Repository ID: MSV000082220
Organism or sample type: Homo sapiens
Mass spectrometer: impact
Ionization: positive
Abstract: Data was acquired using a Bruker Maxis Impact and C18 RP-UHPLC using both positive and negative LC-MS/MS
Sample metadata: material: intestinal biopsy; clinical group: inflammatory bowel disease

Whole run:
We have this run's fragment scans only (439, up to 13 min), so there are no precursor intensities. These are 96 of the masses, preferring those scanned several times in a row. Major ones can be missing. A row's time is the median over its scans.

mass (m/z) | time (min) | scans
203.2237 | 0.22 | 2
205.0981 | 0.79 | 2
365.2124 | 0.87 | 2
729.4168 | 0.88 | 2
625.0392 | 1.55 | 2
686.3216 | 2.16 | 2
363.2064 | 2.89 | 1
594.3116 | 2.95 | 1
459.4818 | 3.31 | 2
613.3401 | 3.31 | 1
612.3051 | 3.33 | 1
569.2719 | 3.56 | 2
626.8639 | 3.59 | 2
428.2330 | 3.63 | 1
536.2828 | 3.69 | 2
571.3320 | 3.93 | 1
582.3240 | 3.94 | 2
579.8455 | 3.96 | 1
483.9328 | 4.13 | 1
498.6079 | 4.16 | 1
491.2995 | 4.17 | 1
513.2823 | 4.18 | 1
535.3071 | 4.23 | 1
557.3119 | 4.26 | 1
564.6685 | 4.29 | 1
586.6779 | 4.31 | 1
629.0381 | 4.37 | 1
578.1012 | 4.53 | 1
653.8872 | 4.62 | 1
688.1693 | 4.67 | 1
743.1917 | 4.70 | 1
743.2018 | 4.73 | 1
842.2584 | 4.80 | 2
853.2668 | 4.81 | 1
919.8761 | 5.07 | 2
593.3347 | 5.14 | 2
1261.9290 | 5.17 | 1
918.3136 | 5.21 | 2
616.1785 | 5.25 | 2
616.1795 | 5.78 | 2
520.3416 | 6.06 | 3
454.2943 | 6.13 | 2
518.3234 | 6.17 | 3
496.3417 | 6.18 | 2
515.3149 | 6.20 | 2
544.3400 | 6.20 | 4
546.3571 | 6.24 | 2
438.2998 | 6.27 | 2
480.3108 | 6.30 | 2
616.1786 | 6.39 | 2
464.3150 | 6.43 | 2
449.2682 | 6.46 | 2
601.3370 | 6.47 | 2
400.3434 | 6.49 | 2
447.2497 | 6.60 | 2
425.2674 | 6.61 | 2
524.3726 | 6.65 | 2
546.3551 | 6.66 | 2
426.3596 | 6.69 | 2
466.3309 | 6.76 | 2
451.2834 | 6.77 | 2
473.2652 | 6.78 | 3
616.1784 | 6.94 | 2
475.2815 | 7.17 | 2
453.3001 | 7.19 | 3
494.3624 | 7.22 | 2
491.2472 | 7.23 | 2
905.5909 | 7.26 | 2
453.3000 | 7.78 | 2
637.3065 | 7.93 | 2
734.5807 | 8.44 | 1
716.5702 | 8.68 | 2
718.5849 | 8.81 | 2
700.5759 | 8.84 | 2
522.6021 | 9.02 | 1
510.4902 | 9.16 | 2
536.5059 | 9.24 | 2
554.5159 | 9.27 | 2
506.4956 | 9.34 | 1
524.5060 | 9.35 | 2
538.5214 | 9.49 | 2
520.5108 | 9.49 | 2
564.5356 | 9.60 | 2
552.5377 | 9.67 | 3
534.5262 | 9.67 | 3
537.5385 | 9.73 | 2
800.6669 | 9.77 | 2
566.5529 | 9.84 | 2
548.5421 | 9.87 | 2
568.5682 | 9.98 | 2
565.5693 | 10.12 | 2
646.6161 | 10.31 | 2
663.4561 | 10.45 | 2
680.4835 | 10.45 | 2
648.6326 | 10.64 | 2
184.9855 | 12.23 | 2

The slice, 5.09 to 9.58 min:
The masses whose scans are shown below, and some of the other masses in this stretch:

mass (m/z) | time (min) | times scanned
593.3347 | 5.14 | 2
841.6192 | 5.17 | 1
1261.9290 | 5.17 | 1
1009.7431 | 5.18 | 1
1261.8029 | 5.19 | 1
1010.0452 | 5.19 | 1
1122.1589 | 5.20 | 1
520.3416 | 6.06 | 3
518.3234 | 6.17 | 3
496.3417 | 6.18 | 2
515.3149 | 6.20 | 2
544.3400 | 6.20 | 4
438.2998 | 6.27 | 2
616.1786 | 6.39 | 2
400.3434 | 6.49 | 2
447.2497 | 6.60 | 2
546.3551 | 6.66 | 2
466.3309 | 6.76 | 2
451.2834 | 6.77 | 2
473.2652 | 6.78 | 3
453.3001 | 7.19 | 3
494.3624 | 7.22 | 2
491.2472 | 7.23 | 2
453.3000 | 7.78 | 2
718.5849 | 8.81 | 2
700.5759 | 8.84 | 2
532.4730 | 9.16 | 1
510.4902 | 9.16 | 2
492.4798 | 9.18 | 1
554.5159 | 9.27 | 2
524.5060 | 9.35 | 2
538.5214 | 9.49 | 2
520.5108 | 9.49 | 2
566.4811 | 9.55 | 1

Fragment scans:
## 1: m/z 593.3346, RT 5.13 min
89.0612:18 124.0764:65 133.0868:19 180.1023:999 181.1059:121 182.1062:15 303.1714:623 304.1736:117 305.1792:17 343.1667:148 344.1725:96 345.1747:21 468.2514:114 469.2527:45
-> Tentatively Urobilinogen, CCC1=C(C)C(Cc2[nH]c(Cc3[nH]c(CC4NC(=O)C(C)=C4CC)c(C)c3CCC(=O)O)c(CCC(=O)O)c2C)NC1=O (C33H44N4O6, [M+H]+). Class: Tetrapyrroles and derivatives.
Candidates for C33H44N4O6 [M+H]+, with the chance of each: Urobilinogen, CCC1=C(C)C(Cc2[nH]c(Cc3[nH]c(CC4NC(=O)C(C)=C4CC)c(C)c3CCC(=O)O)c(CCC(=O)O)c2C)NC1=O: 0.65; CCC1=C(C)C(Cc2[nH]c(Cc3[nH]c(CC4NC(=O)C(CC)=C4C)c(C)c3CCC(=O)O)c(CCC(=O)O)c2C)NC1=O: 0.06; other: 0.29
Peaks: 180.1023: C10H14NO2+; 303.1714: C17H23N2O3+; 343.1667: C19H23N2O4+; 468.2514: C26H34N3O5+ (C7H11NO lost)

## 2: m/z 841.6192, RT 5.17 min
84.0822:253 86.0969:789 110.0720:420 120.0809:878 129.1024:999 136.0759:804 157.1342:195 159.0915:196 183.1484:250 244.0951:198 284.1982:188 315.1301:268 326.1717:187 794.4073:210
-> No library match. Formula: undetermined. Small ions: 157.1342 C8H17N2O+, 136.0759 C8H10NO+, 120.0809 C8H10N+, 110.0720 C5H8N3+, 86.0969 C5H12N+. Commonly read as 136.0759 (tyrosine immonium), 120.0809 (phenylalanine immonium), 110.0720 (histidine immonium), though other structures fit.

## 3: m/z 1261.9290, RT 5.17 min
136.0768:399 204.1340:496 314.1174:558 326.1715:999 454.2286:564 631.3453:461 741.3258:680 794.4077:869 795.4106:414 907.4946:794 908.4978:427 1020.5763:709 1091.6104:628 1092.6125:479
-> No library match. Formula: undetermined.

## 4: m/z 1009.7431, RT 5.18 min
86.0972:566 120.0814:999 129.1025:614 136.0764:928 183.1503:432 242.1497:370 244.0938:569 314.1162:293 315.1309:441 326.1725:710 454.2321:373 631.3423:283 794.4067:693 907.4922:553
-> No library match. Formula: undetermined. Small ions: 136.0764 C8H10NO+, 120.0814 C8H10N+, 86.0972 C5H12N+. Commonly read as 136.0764 (tyrosine immonium), 120.0814 (phenylalanine immonium), 86.0972 (leucine or isoleucine immonium), though other structures fit.

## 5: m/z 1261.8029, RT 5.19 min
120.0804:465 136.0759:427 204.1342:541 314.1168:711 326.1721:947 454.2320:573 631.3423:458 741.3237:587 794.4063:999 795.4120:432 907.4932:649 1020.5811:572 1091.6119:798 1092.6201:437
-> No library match. Formula: undetermined. Small ions: 136.0759 C8H10NO+. Commonly read as 136.0759 (tyrosine immonium), though other structures fit.

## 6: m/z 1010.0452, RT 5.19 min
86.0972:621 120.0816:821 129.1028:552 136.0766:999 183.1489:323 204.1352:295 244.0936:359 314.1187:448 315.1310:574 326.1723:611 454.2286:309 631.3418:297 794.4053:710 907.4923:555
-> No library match. Formula: undetermined. Small ions: 136.0766 C8H10NO+, 120.0816 C8H10N+, 86.0972 C5H12N+. Commonly read as 136.0766 (tyrosine immonium), 120.0816 (phenylalanine immonium), 86.0972 (leucine or isoleucine immonium), though other structures fit.

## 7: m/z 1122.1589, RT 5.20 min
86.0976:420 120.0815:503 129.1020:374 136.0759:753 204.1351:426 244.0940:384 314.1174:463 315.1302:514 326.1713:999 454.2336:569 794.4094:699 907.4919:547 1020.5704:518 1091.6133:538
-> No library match. Formula: undetermined. Small ions: 136.0759 C8H10NO+, 120.0815 C8H10N+. Commonly read as 136.0759 (tyrosine immonium), 120.0815 (phenylalanine immonium), though other structures fit.

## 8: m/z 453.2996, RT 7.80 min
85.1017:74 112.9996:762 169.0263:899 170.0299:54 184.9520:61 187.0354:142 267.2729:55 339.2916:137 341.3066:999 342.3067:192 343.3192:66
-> [M+H]+ of C22H45O7P; a weak lead is CCCCCCCCCCCCCCCCCC(=O)OCC(O)COP(=O)(O)OC or something close to it.
Peaks: 85.1017: C6H13+; 112.9996: CH6O4P+; 169.0263: C4H10O5P+; 339.2916: C21H39O3+; 341.3066: C21H41O3+ (CH5O4P lost)

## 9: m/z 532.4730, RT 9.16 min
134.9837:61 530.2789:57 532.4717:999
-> Composition C32H63NNaO3+; not identified further. This ion alone may not settle the call.

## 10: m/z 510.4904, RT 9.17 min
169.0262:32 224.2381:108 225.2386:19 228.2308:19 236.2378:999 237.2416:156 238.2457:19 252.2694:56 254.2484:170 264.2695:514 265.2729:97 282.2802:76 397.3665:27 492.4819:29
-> Fragments are those of a ceramide. Mass fits Cer 32:1;O2, C32H63NO3, as [M+H]+.
Peaks: 224.2381: C15H30N+; 236.2378: C16H30N+; 252.2694: C17H34N+; 254.2484: C16H32NO+; 264.2695: C18H34N+; 282.2802: C18H36NO+

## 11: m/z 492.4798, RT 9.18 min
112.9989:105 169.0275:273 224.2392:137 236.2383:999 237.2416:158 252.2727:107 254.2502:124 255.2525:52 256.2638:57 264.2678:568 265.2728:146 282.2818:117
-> Appears at about the same time as scan 10, and the two masses fit one molecule, C32H63NO3, as [M+H]+ there and [M+H-H2O]+ here. That would make the ion C32H62NO2+.

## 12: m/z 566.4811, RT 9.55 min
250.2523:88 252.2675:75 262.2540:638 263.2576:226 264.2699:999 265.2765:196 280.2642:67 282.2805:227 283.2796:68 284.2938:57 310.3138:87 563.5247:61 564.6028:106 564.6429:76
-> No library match. Ranked ion formulas (unconfirmed): C34H64NO5+ 0.40.

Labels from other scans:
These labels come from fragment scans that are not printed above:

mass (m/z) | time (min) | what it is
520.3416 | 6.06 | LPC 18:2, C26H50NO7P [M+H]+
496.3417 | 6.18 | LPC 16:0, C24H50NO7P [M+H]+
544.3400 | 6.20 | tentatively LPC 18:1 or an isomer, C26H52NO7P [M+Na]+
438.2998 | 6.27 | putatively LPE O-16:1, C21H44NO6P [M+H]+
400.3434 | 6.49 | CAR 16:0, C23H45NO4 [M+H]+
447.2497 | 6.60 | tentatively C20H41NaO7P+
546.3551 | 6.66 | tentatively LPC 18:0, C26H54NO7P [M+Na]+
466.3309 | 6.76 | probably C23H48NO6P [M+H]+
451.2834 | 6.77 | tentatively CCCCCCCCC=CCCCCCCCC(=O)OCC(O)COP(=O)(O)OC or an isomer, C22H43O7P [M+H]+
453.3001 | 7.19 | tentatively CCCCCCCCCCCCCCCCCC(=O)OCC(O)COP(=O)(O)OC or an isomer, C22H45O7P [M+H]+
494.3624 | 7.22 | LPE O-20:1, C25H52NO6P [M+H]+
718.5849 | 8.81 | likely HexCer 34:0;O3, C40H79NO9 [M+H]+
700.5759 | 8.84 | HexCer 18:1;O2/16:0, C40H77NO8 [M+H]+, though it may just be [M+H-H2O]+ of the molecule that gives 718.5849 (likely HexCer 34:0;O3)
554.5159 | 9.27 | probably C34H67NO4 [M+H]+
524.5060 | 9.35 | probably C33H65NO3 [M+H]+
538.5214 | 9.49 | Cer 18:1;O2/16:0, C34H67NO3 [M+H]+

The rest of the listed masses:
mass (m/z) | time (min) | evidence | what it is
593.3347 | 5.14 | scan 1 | tentatively Urobilinogen, C33H44N4O6 [M+H]+
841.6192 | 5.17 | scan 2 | unassigned
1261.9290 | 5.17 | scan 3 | unassigned
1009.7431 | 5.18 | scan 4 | unassigned
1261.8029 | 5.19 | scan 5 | unassigned
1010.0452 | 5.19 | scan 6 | unassigned
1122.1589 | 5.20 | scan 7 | unassigned
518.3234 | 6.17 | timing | probably [M+Na]+ of the molecule that gives 496.3417 (LPC 16:0)
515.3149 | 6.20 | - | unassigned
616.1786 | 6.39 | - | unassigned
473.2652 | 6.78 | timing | probably [M+Na]+ of the molecule that gives 451.2834 (tentatively CCCCCCCCC=CCCCCCCCC(=O)OCC(O)COP(=O)(O)OC or an isomer)
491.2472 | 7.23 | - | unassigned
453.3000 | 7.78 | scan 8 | tentatively CCCCCCCCCCCCCCCCCC(=O)OCC(O)COP(=O)(O)OC or an isomer, C22H45O7P [M+H]+
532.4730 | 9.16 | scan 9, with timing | probably [M+Na]+ of the molecule that gives 510.4902 (Cer 32:1;O2)
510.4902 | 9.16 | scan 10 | Cer 32:1;O2, C32H63NO3 [M+H]+
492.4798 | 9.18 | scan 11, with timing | probably [M+H-H2O]+ of the molecule that gives 510.4902 (Cer 32:1;O2)
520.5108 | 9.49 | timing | probably [M+H-H2O]+ of the molecule that gives 538.5214 (Cer 18:1;O2/16:0)
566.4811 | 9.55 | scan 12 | unassigned

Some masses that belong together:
- At 6.18 min, 2 masses probably come from one molecule, LPC 16:0 (C24H50NO7P): 496.3417 [M+H]+ and 518.3234 [M+Na]+.
- At 6.77 min, 2 masses probably come from one molecule, tentatively CCCCCCCCC=CCCCCCCCC(=O)OCC(O)COP(=O)(O)OC or an isomer (C22H43O7P): 451.2834 [M+H]+ and 473.2652 [M+Na]+.
- At 9.16 min, 3 masses probably come from one molecule, Cer 32:1;O2 (C32H63NO3): 510.4902 [M+H]+, 532.4730 [M+Na]+ and 492.4798 [M+H-H2O]+.
- At 9.49 min, 2 masses probably come from one molecule, Cer 18:1;O2/16:0 (C34H67NO3): 538.5214 [M+H]+ and 520.5108 [M+H-H2O]+.